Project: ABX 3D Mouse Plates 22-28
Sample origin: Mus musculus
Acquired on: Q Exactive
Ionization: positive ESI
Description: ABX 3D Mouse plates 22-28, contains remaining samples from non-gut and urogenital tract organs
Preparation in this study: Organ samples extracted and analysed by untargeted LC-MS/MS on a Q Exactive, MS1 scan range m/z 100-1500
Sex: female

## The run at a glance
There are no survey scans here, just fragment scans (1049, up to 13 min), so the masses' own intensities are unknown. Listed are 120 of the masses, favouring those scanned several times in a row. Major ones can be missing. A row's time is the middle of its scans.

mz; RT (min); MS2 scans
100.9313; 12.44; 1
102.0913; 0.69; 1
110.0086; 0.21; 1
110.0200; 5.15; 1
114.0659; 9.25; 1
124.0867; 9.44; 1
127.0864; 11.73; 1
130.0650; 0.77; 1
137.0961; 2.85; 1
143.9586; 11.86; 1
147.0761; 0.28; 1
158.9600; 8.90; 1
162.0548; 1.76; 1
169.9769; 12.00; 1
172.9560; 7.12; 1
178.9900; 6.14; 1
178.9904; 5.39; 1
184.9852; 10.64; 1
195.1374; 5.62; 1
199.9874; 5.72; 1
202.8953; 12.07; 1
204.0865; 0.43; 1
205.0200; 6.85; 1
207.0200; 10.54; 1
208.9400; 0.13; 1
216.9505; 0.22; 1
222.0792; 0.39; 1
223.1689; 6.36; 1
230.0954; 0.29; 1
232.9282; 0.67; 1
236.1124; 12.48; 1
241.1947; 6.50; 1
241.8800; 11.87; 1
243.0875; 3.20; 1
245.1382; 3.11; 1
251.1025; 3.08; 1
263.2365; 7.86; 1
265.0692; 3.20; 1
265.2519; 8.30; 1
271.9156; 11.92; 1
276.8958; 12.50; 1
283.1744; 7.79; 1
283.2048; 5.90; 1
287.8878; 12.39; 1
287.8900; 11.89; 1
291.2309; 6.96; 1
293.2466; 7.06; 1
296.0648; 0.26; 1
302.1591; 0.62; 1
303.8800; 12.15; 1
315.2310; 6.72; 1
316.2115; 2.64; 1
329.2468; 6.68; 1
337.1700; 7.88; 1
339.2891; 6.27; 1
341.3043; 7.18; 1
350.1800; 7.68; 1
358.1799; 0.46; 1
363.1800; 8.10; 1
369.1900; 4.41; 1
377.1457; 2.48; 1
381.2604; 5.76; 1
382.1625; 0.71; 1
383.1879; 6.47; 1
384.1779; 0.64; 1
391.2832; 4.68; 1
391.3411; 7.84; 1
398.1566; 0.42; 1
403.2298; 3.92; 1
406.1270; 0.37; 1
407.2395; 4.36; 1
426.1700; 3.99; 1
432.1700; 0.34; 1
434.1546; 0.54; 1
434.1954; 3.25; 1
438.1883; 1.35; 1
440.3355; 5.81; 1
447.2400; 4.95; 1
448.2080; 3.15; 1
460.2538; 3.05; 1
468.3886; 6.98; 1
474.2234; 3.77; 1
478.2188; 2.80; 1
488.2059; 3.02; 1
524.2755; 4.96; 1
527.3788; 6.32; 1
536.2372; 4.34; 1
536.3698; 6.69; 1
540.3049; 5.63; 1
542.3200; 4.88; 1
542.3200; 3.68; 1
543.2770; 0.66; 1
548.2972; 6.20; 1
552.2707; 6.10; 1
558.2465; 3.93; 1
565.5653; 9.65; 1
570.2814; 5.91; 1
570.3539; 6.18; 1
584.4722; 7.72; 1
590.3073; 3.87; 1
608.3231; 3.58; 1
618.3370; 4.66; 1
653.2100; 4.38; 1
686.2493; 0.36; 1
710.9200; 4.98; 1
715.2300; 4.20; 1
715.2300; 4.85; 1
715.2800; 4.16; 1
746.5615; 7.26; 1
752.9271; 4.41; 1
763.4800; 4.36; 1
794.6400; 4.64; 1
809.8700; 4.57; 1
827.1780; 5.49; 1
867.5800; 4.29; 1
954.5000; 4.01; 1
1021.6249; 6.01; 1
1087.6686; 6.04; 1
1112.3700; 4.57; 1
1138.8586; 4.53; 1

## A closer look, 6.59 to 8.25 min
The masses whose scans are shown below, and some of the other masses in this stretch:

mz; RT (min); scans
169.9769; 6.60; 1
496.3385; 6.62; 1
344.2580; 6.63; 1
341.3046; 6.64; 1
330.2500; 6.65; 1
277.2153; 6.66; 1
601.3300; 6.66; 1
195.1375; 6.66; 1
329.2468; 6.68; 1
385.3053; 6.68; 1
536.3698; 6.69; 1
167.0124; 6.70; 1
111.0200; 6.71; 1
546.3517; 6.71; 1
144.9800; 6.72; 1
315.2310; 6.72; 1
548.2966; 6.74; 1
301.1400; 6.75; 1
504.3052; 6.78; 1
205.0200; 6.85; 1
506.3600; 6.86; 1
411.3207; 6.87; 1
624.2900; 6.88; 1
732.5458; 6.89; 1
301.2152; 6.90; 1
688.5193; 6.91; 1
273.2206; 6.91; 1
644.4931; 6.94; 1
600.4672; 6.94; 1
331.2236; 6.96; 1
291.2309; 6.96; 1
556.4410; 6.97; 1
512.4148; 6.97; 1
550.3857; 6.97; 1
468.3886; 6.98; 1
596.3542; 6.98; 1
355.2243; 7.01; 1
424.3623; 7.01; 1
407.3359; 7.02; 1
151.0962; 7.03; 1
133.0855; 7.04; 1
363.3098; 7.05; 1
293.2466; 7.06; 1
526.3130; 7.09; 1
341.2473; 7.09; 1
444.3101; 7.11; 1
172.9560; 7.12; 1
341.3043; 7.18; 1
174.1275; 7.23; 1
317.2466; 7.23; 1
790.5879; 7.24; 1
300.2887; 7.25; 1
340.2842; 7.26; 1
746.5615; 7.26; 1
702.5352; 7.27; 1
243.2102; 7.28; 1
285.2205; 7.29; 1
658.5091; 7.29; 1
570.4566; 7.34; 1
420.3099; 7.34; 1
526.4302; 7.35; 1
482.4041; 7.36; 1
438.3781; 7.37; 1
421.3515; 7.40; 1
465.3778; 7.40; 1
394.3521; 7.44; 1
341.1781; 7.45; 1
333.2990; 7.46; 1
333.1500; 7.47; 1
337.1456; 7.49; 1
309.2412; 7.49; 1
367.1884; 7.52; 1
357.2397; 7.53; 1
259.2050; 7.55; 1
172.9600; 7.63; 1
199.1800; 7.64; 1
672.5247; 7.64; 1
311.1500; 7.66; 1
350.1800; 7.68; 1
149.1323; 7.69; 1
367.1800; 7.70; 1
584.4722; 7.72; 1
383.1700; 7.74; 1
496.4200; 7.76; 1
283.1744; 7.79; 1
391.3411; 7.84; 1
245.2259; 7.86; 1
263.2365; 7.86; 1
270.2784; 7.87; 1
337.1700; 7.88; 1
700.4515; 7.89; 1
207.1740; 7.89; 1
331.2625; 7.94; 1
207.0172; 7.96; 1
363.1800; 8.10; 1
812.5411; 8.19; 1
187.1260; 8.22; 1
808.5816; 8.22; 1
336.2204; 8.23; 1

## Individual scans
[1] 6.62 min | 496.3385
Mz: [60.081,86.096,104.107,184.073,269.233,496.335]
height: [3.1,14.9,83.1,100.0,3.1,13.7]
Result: lysophosphatidylcholine; LPC 16:0; C24H50NO7P; [M+H]+.
Peak assignments: 86.096: C5H12N+ | 104.107: C5H14NO+ | 184.073: C5H15NO4P+ | 496.335: C24H51NO7P+ precursor

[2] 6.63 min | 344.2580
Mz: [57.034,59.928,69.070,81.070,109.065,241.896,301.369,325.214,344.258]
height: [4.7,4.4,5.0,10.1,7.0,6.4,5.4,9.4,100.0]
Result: Ion formula C22H34NO2+; adduct and structure open. Confidence 0.97.
Peak assignments: 57.034: C3H5O+ | 69.070: C5H9+ | 81.070: C6H9+ | 109.065: C7H9O+ | 344.258: C22H34NO2+ precursor

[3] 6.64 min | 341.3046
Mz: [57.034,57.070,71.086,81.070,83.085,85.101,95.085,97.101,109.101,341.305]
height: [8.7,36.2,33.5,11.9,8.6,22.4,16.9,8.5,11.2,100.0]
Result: Ion formula C21H41O3+; adduct and structure open. Possibly formed in the source. Confidence 1.00.
Peak assignments: 57.034: C3H5O+ | 57.070: C4H9+ | 71.086: C5H11+ | 81.070: C6H9+ | 83.085: C6H11+ | 85.101: C6H13+ | 95.085: C7H11+ | 97.101: C7H13+ | 109.101: C8H13+ | 341.305: C21H41O3+ precursor

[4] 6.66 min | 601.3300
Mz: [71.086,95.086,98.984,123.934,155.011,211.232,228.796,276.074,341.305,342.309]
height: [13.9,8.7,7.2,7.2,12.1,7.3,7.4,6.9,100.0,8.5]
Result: Probably LPI 18:0, C27H53O12P, as [M+H]+. Confidence 0.80.
Peak assignments: 71.086: C5H11+ | 95.086: C7H11+ | 98.984: H4O4P+ | 155.011: C3H8O5P+ | 341.305: C21H41O3+

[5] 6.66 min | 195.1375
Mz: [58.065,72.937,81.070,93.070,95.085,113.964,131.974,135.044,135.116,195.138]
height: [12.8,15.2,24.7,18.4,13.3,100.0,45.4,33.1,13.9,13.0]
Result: Ion formula C12H19O2+; adduct and structure open. Much of the strong signal is not assigned to this ion.

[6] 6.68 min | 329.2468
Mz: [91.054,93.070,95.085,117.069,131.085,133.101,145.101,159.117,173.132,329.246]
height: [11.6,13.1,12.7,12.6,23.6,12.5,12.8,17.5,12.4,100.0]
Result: Ion formula C22H33O2+; adduct and structure open. Confidence 1.00.
Peak assignments: 91.054: C7H7+ | 93.070: C7H9+ | 95.085: C7H11+ | 117.069: C9H9+ | 131.085: C10H11+ (loss of C12H22O2) | 133.101: C10H13+ (loss of C12H20O2) | 145.101: C11H13+ (loss of C11H20O2) | 159.117: C12H15+ (loss of C10H18O2) | 173.132: C13H17+ (loss of C9H16O2) | 329.246: C22H33O2+ precursor

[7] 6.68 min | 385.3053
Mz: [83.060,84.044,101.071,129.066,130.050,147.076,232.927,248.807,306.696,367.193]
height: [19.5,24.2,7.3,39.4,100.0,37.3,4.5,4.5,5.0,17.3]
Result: Likely Gln-C16:0, CCCCCCCCCCCCCCCC(=O)NC(CCC(N)=O)C(=O)O or a close isomer (C21H40N2O4, [M+H]+). Confidence 0.88.
Peak assignments: 83.060: C4H7N2+ | 84.044: C4H6NO+ | 101.071: C4H9N2O+ | 129.066: C5H9N2O2+ | 130.050: C5H8NO3+ | 147.076: C5H11N2O3+

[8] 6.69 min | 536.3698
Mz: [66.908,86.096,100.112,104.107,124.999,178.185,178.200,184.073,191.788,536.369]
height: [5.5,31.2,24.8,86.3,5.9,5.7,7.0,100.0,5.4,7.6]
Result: Level 3: LPC 19:1 | C27H54NO7P | [M+H]+.
Peak assignments: 86.096: C5H12N+ | 100.112: C6H14N+ | 104.107: C5H14NO+ | 124.999: C2H6O4P+ | 184.073: C5H15NO4P+ | 536.369: C27H55NO7P+ precursor

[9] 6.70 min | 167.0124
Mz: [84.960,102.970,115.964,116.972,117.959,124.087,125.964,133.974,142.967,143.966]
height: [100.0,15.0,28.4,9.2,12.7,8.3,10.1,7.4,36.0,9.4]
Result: Reads as inorganic or metal-containing ion. Confidence 0.80.

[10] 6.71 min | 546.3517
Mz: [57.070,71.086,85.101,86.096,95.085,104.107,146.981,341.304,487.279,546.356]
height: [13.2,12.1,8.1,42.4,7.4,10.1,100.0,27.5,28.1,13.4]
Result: C26H54NNaO7P+; most likely C26H54NO7P as [M+Na]+. No structure assigned. Confidence 1.00.
Peak assignments: 57.070: C4H9+ | 71.086: C5H11+ | 85.101: C6H13+ | 86.096: C5H12N+ | 95.085: C7H11+ | 104.107: C5H14NO+ | 146.981: C2H5NaO4P+ | 341.304: C21H41O3+ | 487.279: C23H45NaO7P+ (loss of C3H9N) | 546.356: C26H54NNaO7P+ precursor

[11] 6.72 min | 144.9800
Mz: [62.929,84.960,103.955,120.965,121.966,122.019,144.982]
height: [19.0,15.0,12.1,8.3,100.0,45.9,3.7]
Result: Reads as inorganic or metal-containing ion. Confidence 0.80.

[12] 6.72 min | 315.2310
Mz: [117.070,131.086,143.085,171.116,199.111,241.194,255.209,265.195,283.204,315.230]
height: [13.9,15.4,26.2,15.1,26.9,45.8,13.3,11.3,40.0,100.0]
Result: Ion formula C21H31O2+; adduct and structure open. Confidence 1.00.
Peak assignments: 117.070: C9H9+ (loss of C12H22O2) | 131.086: C10H11+ (loss of C11H20O2) | 143.085: C11H11+ (loss of C10H20O2) | 171.116: C13H15+ (loss of C8H16O2) | 199.111: C14H15O+ (loss of C7H16O) | 241.194: C18H25+ (loss of C3H6O2) | 265.195: C20H25+ | 283.204: C20H27O+ (loss of CH4O) | 315.230: C21H31O2+ precursor

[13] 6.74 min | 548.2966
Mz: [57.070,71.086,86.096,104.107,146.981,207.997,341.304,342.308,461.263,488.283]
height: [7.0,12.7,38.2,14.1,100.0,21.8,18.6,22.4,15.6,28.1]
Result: Tentatively the lipid LPS 18:0 (C24H48NO9P, [M+Na]+). Confidence 0.57.
Peak assignments: 57.070: C4H9+ | 71.086: C5H11+ | 86.096: C5H12N+ | 104.107: C5H14NO+ | 146.981: C2H5NaO4P+ | 207.997: C3H8NNaO6P+ | 341.304: C21H41O3+ | 461.263: C21H43NaO7P+ (loss of C3H5NO2)

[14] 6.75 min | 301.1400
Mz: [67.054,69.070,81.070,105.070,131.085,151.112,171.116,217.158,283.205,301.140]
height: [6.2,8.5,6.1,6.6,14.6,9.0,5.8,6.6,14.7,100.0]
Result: Tentative composition C16H22NaO4+. A better scan would help confirm this. Confidence 0.89.
Peak assignments: 67.054: C5H7+ | 69.070: C5H9+ | 81.070: C6H9+ | 105.070: C8H9+ (loss of C8H13NaO4) | 131.085: C10H11+ (loss of C6H11NaO4) | 151.112: C10H15O+ (loss of C6H7NaO3) | 171.116: C13H15+ (loss of C3H7NaO4) | 217.158: C15H21O+ (loss of CHNaO3) | 301.140: C16H22NaO4+ precursor

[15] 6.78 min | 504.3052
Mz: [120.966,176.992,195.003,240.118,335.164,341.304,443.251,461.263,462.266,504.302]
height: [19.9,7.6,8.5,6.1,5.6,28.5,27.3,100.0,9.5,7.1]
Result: C23H48NO7P, seen as [M+Na]+: LPE 18:0.
Peak assignments: 176.992: C3H7NaO5P+ | 195.003: C3H9NaO6P+ | 341.304: C21H41O3+ (loss of C2H7NNaO4P) | 443.251: C21H41NaO6P+ (loss of C2H7NO) | 461.263: C21H43NaO7P+ (loss of C2H5N) | 504.302: C23H48NNaO7P+ precursor

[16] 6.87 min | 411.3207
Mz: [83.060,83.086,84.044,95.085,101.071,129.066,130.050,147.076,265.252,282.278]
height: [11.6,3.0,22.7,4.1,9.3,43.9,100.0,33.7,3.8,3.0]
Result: C23H43N2O4+; most likely C23H42N2O4 as [M+H]+. No structure assigned. Confidence 0.98. Likely class: Carboxylic acids and derivatives.
Peak assignments: 83.060: C4H7N2+ | 84.044: C4H6NO+ | 95.085: C7H11+ | 101.071: C4H9N2O+ | 129.066: C5H9N2O2+ | 130.050: C5H8NO3+ | 147.076: C5H11N2O3+

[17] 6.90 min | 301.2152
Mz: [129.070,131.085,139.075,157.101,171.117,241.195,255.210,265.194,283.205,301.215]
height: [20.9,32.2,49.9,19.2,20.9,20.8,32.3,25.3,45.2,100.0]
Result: Ion formula C20H29O2+; adduct and structure open. Confidence 1.00.
Peak assignments: 129.070: C10H9+ (loss of C10H20O2) | 131.085: C10H11+ (loss of C10H18O2) | 139.075: C8H11O2+ (loss of C12H18) | 157.101: C12H13+ (loss of C8H16O2) | 171.117: C13H15+ (loss of C7H14O2) | 241.195: C18H25+ (loss of C2H4O2) | 255.210: C19H27+ (loss of CH2O2) | 265.194: C20H25+ (loss of 2 H2O) | 283.205: C20H27O+ (loss of H2O) | 301.215: C20H29O2+ precursor

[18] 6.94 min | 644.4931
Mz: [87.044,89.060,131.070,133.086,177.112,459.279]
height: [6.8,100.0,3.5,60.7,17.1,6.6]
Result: C32H70NO11+; most likely C32H66O11 as [M+NH4]+. No structure assigned. Confidence 0.90. Likely class: Organooxygen compounds.
Peak assignments: 87.044: C4H7O2+ | 89.060: C4H9O2+ | 133.086: C6H13O3+ | 177.112: C8H17O4+ | 459.279: C20H43O11+ (loss of C12H27N)
Possible structures for C32H66O11 [M+NH4]+ (probability): 0.37 CCCCCCCCCCCCOCCOCCOCCOCCOCCOCCOCCOCCOCCOCCO | 0.06 CC(C)CC(C)CC(CC(C)C)OCCOCCOCCOCCOCCOCCOCCOCCOCCOCCO | 0.04 CCCCCCCCCCC(C)OCCOCCOCCOCCOCCOCCOCCOCCOCCOCCO (in silico) | 0.53 other

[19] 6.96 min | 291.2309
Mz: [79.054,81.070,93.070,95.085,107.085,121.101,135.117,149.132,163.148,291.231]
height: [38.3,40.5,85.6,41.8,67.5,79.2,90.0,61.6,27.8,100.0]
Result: Ion formula C19H31O2+; adduct and structure open. Confidence 1.00.
Peak assignments: 79.054: C6H7+ | 81.070: C6H9+ | 93.070: C7H9+ (loss of C12H22O2) | 95.085: C7H11+ (loss of C12H20O2) | 107.085: C8H11+ (loss of C11H20O2) | 121.101: C9H13+ (loss of C10H18O2) | 135.117: C10H15+ (loss of C9H16O2) | 149.132: C11H17+ (loss of C8H14O2) | 163.148: C12H19+ (loss of C7H12O2) | 291.231: C19H31O2+ precursor

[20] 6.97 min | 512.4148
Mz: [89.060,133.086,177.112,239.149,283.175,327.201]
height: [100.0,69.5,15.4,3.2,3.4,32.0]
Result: C26H58NO8+; most likely C26H54O8 as [M+NH4]+. No structure assigned. Confidence 0.96.
Peak assignments: 89.060: C4H9O2+ | 133.086: C6H13O3+ | 177.112: C8H17O4+ | 327.201: C14H31O8+ (loss of C12H27N)

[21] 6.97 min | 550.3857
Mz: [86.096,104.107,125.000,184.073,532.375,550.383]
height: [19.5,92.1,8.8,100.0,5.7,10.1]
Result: Level 3: LPC 20:1 | C28H56NO7P | [M+H]+.
Peak assignments: 86.096: C5H12N+ | 104.107: C5H14NO+ | 125.000: C2H6O4P+ | 184.073: C5H15NO4P+ | 532.375: C28H55NO6P+ (loss of H2O) | 550.383: C28H57NO7P+ precursor

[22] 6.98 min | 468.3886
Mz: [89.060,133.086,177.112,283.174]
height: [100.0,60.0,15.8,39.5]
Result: C24H54NO7+; most likely C24H50O7 as [M+NH4]+. No structure assigned. Confidence 0.90.
Peak assignments: 283.174: C12H27O7+ (loss of C12H27N)
Possible structures for C24H50O7 [M+NH4]+ (probability): 0.15 Hexaethylene glycol monododecyl ether, CCCCCCCCCCCCOCCOCCOCCOCCOCCOCCO | 0.05 CCCCCCCCCCC(C)OCCOCCOCCOCCOCCOCCO (in silico) | 0.04 CCCCCCCC(CCCC)OCCOCCOCCOCCOCCOCCO | 0.76 other

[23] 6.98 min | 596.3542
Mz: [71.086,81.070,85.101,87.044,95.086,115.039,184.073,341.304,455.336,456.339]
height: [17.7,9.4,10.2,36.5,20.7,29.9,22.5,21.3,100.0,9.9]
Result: Ion formula C28H55NO10P+; adduct and structure open. Confidence 1.00.
Peak assignments: 71.086: C5H11+ | 81.070: C6H9+ | 85.101: C6H13+ | 87.044: C4H7O2+ | 95.086: C7H11+ | 115.039: C5H7O3+ | 184.073: C5H15NO4P+ | 341.304: C21H41O3+ | 455.336: C26H47O6+ (loss of C2H8NO4P)

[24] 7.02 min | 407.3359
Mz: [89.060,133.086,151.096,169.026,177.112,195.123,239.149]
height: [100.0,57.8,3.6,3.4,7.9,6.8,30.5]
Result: Laureth-5, C22H46O6, [M+H]+, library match (level 2). SMILES OCCOCCOCCOCCOCCOCCCCCCCCCCCC Chain isomers are possible.
Peak assignments: 151.096: C6H15O4+ | 195.123: C8H19O5+ | 239.149: C10H23O6+ (loss of C12H24)

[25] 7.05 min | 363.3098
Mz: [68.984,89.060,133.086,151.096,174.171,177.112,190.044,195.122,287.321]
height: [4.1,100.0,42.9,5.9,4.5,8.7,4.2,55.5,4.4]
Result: C20H43O5+; most likely C20H42O5 as [M+H]+. No structure assigned. Confidence 0.98.
Peak assignments: 151.096: C6H15O4+ | 195.122: C8H19O5+ (loss of C12H24)

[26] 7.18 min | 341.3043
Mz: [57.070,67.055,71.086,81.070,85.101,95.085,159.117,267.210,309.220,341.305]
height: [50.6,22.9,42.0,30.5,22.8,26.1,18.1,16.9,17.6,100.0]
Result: Ion formula C21H41O3+; adduct and structure open. Possibly formed in the source. Confidence 1.00.
Peak assignments: 57.070: C4H9+ | 67.055: C5H7+ | 71.086: C5H11+ | 81.070: C6H9+ | 85.101: C6H13+ | 95.085: C7H11+ | 159.117: C12H15+ | 341.305: C21H41O3+ precursor

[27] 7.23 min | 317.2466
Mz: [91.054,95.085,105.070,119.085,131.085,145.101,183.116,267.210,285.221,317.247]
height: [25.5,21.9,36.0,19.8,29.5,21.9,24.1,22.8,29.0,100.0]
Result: Ion formula C21H33O2+; adduct and structure open. Confidence 1.00.
Peak assignments: 91.054: C7H7+ | 95.085: C7H11+ | 105.070: C8H9+ | 119.085: C9H11+ (loss of C12H22O2) | 131.085: C10H11+ (loss of C11H22O2) | 145.101: C11H13+ (loss of C10H20O2) | 267.210: C20H27+ | 285.221: C20H29O+ (loss of CH4O) | 317.247: C21H33O2+ precursor

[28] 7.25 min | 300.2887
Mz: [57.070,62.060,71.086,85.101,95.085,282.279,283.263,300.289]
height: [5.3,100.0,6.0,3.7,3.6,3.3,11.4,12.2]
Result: Level 2: Palmitoylethanolamide | C18H37NO2 | [M+H]+ | CCCCCCCCCCCCCCCC(=O)NCCO Chain isomers are possible.
Peak assignments: 57.070: C4H9+ | 62.060: C2H8NO+ | 71.086: C5H11+ | 85.101: C6H13+ | 95.085: C7H11+ | 282.279: C18H36NO+ (loss of H2O) | 283.263: C18H35O2+ (loss of NH3) | 300.289: C18H38NO2+ precursor

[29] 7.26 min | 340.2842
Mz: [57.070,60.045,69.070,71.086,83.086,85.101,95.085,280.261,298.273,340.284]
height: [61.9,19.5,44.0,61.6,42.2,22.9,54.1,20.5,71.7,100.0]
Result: Ion formula C20H38NO3+; adduct and structure open. Confidence 1.00.
Peak assignments: 57.070: C4H9+ | 60.045: C2H6NO+ | 69.070: C5H9+ | 71.086: C5H11+ | 83.086: C6H11+ | 85.101: C6H13+ | 95.085: C7H11+ | 298.273: C18H36NO2+ (loss of C2H2O) | 340.284: C20H38NO3+ precursor

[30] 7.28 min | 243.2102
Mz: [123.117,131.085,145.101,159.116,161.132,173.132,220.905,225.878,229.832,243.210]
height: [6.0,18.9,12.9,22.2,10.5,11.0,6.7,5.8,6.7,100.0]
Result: Ion formula C18H27+; adduct and structure open. Confidence 1.00.
Peak assignments: 123.117: C9H15+ (loss of C9H12) | 131.085: C10H11+ (loss of C8H16) | 145.101: C11H13+ (loss of C7H14) | 159.116: C12H15+ (loss of C6H12) | 161.132: C12H17+ (loss of C6H10) | 173.132: C13H17+ (loss of C5H10) | 243.210: C18H27+ precursor
Possible structures for C18H26 [M+H]+ (probability): 0.10 octadeca-8,10-dien-6,12-diyne, CCCCCC#CC=CC=CC#CCCCCC | 0.90 other

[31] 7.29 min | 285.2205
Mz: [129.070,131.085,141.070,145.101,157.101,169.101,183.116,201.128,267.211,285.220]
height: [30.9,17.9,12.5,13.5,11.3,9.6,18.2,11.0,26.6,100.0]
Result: Ion formula C20H29O+; adduct and structure open. Confidence 1.00.
Peak assignments: 129.070: C10H9+ (loss of C10H20O) | 131.085: C10H11+ (loss of C10H18O) | 141.070: C11H9+ (loss of C9H20O) | 145.101: C11H13+ (loss of C9H16O) | 157.101: C12H13+ (loss of C8H16O) | 169.101: C13H13+ (loss of C7H16O) | 183.116: C14H15+ (loss of C6H14O) | 201.128: C14H17O+ (loss of C6H12) | 267.211: C20H27+ (loss of H2O) | 285.220: C20H29O+ precursor

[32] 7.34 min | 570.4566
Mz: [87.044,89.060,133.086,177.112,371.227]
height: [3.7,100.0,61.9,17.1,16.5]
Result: C29H64NO9+; most likely C29H60O9 as [M+NH4]+. No structure assigned. Confidence 0.96.
Peak assignments: 89.060: C4H9O2+ | 133.086: C6H13O3+ | 177.112: C8H17O4+ | 371.227: C16H35O9+ (loss of C13H29N)
Possible structures for C29H60O9 [M+NH4]+ (probability): 0.26 CCCCCCCCCCCC(C)OCCOCCOCCOCCOCCOCCOCCOCCO | 0.14 CCCCCCCCCCCCCOCCOCCOCCOCCOCCOCCOCCOCCO | 0.04 CCCCCCCCCCC(CC)OCCOCCOCCOCCOCCOCCOCCOCCO (in silico) | 0.03 CCCCCCC(CCCCCC)OCCOCCOCCOCCOCCOCCOCCOCCO (in silico) | 0.53 other

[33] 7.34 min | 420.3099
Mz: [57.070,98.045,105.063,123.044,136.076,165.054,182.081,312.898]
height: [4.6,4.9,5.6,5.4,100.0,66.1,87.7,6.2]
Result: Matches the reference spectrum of Tyr-C16:0. Formula C25H41NO4, ion [M+H]+, structure C(CCCCCCCC)CCCCCCC(=O)NC(Cc1ccc(O)cc1)C(=O)O. Chain isomers are possible.
Peak assignments: 57.070: C4H9+ | 123.044: C7H7O2+ | 136.076: C8H10NO+ | 165.054: C9H9O3+ | 182.081: C9H12NO3+

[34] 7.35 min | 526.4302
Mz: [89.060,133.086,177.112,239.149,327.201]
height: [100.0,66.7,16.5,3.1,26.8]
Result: C27H60NO8+; most likely C27H56O8 as [M+NH4]+. No structure assigned. Confidence 0.99.
Peak assignments: 327.201: C14H31O8+ (loss of C13H29N)
Possible structures for C27H56O8 [M+NH4]+ (probability): 0.19 CCCCCCCCCCCCCOCCOCCOCCOCCOCCOCCOCCO | 0.10 CCCCCCCCCCCC(C)OCCOCCOCCOCCOCCOCCOCCO (in silico) | 0.71 other

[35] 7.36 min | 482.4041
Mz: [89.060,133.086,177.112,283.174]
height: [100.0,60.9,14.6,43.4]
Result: C25H56NO7+; most likely C25H52O7 as [M+NH4]+. No structure assigned. Confidence 0.93.
Peak assignments: 283.174: C12H27O7+ (loss of C13H29N)
Possible structures for C25H52O7 [M+NH4]+ (probability): 0.28 CCCCCCCCCCCCCOCCOCCOCCOCCOCCOCCO | 0.06 CCCCCCCCCCCC(C)OCCOCCOCCOCCOCCOCCO (in silico) | 0.66 other

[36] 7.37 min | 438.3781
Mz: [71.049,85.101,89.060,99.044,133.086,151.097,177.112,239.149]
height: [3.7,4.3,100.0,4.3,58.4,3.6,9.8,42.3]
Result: C23H52NO6+; most likely C23H48O6 as [M+NH4]+. No structure assigned. Confidence 0.95.
Peak assignments: 85.101: C6H13+ | 99.044: C5H7O2+ | 239.149: C10H23O6+ (loss of C13H29N)
Possible structures for C23H48O6 [M+NH4]+ (probability): 0.22 2-[2-[2-[2-(2-tridecoxyethoxy)ethoxy]ethoxy]ethoxy]ethanol, CCCCCCCCCCCCCOCCOCCOCCOCCOCCO | 0.05 CCCCCCCCCCCC(C)OCCOCCOCCOCCOCCO (in silico) | 0.73 other

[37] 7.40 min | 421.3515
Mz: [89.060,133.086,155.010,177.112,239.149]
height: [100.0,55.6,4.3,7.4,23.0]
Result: Comes out with scan 36, and together they fit one molecule, C23H48O6, as [M+NH4]+ there and [M+H]+ here. That would make the ion C23H49O6+.
Peak assignments: 239.149: C10H23O6+ (loss of C13H26)
Possible structures for C23H48O6 [M+H]+ (probability): 0.16 2-[2-[2-[2-(2-tridecoxyethoxy)ethoxy]ethoxy]ethoxy]ethanol, CCCCCCCCCCCCCOCCOCCOCCOCCOCCO | 0.08 CCCCCCCCCCCC(C)OCCOCCOCCOCCOCCO (in silico) | 0.76 other

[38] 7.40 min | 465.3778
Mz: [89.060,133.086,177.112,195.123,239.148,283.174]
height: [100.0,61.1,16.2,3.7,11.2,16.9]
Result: Elutes with scan 35, and the two masses fit one molecule, C25H52O7, as [M+NH4]+ there and [M+H]+ here. So this ion is probably C25H53O7+.
Peak assignments: 239.148: C10H23O6+ | 283.174: C12H27O7+ (loss of C13H26)
Possible structures for C25H52O7 [M+H]+ (probability): 0.18 CCCCCCCCCCCCCOCCOCCOCCOCCOCCOCCO | 0.09 CCCCCCCCCCCC(C)OCCOCCOCCOCCOCCOCCO (in silico) | 0.73 other

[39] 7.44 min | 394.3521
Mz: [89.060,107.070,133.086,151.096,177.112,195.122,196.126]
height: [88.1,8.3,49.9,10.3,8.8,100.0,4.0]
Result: C21H48NO5+; most likely C21H44O5 as [M+NH4]+. No structure assigned. Confidence 0.98.
Peak assignments: 107.070: C4H11O3+ | 151.096: C6H15O4+ | 195.122: C8H19O5+ (loss of C13H29N)
Possible structures for C21H44O5 [M+NH4]+ (probability): 0.13 2-[2-[2-(2-tridecoxyethoxy)ethoxy]ethoxy]ethanol, CCCCCCCCCCCCCOCCOCCOCCOCCO | 0.06 2-[2-[2-(2-tridecan-7-yloxyethoxy)ethoxy]ethoxy]ethanol, CCCCCCC(CCCCCC)OCCOCCOCCOCCO | 0.04 CCCCCCCCCCCC(C)OCCOCCOCCOCCO (in silico) | 0.77 other

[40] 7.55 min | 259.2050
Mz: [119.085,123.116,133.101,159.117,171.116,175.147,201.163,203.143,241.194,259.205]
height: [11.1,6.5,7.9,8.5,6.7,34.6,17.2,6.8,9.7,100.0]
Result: Ion formula C18H27O+; adduct and structure open. Confidence 1.00.
Peak assignments: 119.085: C9H11+ (loss of C9H16O) | 123.116: C9H15+ (loss of C9H12O) | 133.101: C10H13+ (loss of C8H14O) | 159.117: C12H15+ (loss of C6H12O) | 171.116: C13H15+ (loss of C5H12O) | 175.147: C13H19+ (loss of C5H8O) | 201.163: C15H21+ (loss of C3H6O) | 203.143: C14H19O+ (loss of C4H8) | 241.194: C18H25+ (loss of H2O) | 259.205: C18H27O+ precursor

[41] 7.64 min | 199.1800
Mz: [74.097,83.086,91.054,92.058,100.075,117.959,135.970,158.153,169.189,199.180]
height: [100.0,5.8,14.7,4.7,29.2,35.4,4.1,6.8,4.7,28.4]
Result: C11H23N2O+; most likely C11H22N2O as [M+H]+. No structure assigned. Confidence 0.95. Likely class: Organic carbonic acids and derivatives.
Peak assignments: 74.097: C4H12N+ (loss of C7H11NO) | 83.086: C6H11+ (loss of C5H12N2O) | 91.054: C7H7+ | 100.075: C5H10NO+ (loss of C6H13N) | 158.153: C9H20NO+ (loss of C2H3N) | 199.180: C11H23N2O+ precursor
Possible structures for C11H22N2O [M+H]+ (probability): 0.38 3-cyclohexyl-1,1-diethylurea, CCN(CC)C(=O)NC1CCCCC1 | 0.62 other

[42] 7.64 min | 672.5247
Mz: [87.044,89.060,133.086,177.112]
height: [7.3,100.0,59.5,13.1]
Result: C34H74NO11+; most likely C34H70O11 as [M+NH4]+. No structure assigned. Confidence 0.92.
Peak assignments: 87.044: C4H7O2+ | 89.060: C4H9O2+ | 133.086: C6H13O3+ | 177.112: C8H17O4+
Possible structures for C34H70O11 [M+NH4]+ (probability): 0.28 CCCCCCCCCCCCCCOCCOCCOCCOCCOCCOCCOCCOCCOCCOCCO | 0.05 CCCCCCCCCCCCC(C)OCCOCCOCCOCCOCCOCCOCCOCCOCCOCCO (in silico) | 0.67 other

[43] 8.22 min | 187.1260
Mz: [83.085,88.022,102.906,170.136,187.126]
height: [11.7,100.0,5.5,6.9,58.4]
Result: C9H19N2S+; most likely C9H18N2S as [M+H]+. No structure assigned. Confidence 0.92.
Peak assignments: 83.085: C6H11+ (loss of C3H8N2S) | 88.022: C3H6NS+ (loss of C6H13N) | 187.126: C9H19N2S+ precursor
Possible structures for C9H18N2S [M+H]+ (probability): 0.04 N,4-diethyl-4-methyl-1,3-thiazinan-2-imine, CCN=C1NC(C)(CC)CCS1 | 0.03 3-butyl-2,3,6,7-tetrahydro-1,4-thiazepin-5-amine, CCCCC1CSCCC(N)=N1 | 0.03 CSCC(N)=NC1CCCCC1 (in silico) | 0.90 other

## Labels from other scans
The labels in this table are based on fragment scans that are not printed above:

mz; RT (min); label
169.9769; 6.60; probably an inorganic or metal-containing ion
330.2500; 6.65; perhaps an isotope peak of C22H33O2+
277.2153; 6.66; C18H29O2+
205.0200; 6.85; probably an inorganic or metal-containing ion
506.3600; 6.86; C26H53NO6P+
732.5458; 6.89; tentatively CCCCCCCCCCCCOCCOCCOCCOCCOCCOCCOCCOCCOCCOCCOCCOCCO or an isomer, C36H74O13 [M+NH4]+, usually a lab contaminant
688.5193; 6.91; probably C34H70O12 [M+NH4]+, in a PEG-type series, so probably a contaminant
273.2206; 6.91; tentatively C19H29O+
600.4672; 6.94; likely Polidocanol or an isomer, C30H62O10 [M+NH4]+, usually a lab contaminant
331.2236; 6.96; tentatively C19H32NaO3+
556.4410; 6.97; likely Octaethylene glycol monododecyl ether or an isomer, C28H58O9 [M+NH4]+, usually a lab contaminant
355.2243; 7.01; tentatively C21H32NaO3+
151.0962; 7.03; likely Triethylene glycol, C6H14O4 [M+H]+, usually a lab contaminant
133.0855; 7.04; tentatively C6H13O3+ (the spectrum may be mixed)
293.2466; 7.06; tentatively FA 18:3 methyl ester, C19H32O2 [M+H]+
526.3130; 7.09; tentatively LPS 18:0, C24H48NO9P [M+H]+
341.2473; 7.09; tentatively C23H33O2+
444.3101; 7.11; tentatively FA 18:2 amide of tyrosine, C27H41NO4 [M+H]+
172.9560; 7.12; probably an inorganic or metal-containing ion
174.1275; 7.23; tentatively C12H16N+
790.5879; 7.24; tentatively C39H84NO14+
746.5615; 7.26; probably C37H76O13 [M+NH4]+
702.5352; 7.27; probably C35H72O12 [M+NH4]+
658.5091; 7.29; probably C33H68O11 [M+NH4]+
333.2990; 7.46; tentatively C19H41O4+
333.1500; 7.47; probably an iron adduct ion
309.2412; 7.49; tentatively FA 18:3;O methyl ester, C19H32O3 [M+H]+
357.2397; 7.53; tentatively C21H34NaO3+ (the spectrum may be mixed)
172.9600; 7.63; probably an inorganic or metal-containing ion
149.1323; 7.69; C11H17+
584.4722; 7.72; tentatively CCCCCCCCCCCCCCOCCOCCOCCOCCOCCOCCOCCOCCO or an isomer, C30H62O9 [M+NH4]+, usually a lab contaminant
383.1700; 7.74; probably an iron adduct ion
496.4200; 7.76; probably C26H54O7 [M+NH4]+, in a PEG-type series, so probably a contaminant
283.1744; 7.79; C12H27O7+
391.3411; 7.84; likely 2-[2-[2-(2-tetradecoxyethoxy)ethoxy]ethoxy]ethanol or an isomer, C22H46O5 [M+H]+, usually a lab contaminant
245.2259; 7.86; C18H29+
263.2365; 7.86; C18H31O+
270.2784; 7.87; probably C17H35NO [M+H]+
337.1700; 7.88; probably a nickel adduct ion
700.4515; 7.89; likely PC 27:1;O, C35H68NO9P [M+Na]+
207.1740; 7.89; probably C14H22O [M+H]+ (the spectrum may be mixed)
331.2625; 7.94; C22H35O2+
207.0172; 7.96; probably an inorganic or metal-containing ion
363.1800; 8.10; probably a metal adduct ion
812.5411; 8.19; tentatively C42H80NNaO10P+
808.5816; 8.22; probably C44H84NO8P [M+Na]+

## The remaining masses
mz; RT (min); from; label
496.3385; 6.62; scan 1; LPC 16:0, C24H50NO7P [M+H]+
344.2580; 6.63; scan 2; C22H34NO2+
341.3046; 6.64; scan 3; C21H41O3+
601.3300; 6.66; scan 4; likely LPI 18:0, C27H53O12P [M+H]+
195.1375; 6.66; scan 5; probably C12H19O2+ (the spectrum may be mixed)
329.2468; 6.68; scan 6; C22H33O2+
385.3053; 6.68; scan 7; likely Gln-C16:0 or an isomer, C21H40N2O4 [M+H]+
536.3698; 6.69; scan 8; LPC 19:1, C27H54NO7P [M+H]+
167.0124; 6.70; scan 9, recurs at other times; probably an inorganic or metal-containing ion (perhaps background, or a peak's tail)
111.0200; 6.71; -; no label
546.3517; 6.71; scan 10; probably C26H54NO7P [M+Na]+
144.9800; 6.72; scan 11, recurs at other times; probably an inorganic or metal-containing ion (perhaps background, or a peak's tail)
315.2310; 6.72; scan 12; C21H31O2+
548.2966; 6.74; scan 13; tentatively LPS 18:0, C24H48NO9P [M+Na]+
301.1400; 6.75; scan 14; tentatively C16H22NaO4+
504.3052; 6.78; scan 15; putatively LPE 18:0, C23H48NO7P [M+Na]+
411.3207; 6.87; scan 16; probably C23H42N2O4 [M+H]+
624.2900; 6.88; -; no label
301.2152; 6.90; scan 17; C20H29O2+
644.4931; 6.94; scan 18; probably C32H66O11 [M+NH4]+, in a PEG-type series, so probably a contaminant
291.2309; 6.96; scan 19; C19H31O2+
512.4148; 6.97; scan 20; probably C26H54O8 [M+NH4]+, in a PEG-type series, so probably a contaminant
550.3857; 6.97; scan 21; LPC 20:1, C28H56NO7P [M+H]+
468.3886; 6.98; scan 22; probably C24H50O7 [M+NH4]+, in a PEG-type series, so probably a contaminant
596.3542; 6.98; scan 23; C28H55NO10P+
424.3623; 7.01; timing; probably [M+NH4]+ of the molecule that gives 407.3359 (putatively Laureth-5 or an isomer), usually a lab contaminant
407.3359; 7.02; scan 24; putatively Laureth-5 or an isomer, C22H46O6 [M+H]+, usually a lab contaminant
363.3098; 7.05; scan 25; probably C20H42O5 [M+H]+
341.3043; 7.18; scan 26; C21H41O3+
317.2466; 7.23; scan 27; C21H33O2+
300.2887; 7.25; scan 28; putatively Palmitoylethanolamide or an isomer, C18H37NO2 [M+H]+
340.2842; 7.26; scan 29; C20H38NO3+
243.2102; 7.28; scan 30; C18H27+
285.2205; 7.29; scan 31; C20H29O+
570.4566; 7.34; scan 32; probably C29H60O9 [M+NH4]+, in a PEG-type series, so probably a contaminant
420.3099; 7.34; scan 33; putatively Tyr-C16:0 or an isomer, C25H41NO4 [M+H]+
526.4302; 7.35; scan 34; probably C27H56O8 [M+NH4]+, in a PEG-type series, so probably a contaminant
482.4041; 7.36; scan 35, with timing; probably [M+NH4]+ of the molecule that gives 465.3778 (C25H52O7)
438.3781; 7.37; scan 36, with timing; probably [M+NH4]+ of the molecule that gives 421.3515 (C23H48O6)
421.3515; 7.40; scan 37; probably C23H48O6 [M+H]+
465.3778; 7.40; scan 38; probably C25H52O7 [M+H]+
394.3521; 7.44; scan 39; probably C21H44O5 [M+NH4]+, in a PEG-type series, so probably a contaminant
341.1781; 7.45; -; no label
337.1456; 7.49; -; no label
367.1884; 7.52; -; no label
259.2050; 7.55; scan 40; C18H27O+
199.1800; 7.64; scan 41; probably C11H22N2O [M+H]+
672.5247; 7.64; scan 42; probably C34H70O11 [M+NH4]+, in a PEG-type series, so probably a contaminant
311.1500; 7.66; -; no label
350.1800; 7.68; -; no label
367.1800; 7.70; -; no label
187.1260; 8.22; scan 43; probably C9H18N2S [M+H]+
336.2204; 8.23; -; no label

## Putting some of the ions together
- At 7.02 min, 2 masses probably come from one molecule, putatively Laureth-5 or an isomer (C22H46O6), usually a lab contaminant: 407.3359 [M+H]+ and 424.3623 [M+NH4]+.
- At 7.40 min, 2 masses probably come from one molecule, C23H48O6: 421.3515 [M+H]+ and 438.3781 [M+NH4]+.
- At 7.40 min, 2 masses probably come from one molecule, C25H52O7: 465.3778 [M+H]+ and 482.4041 [M+NH4]+.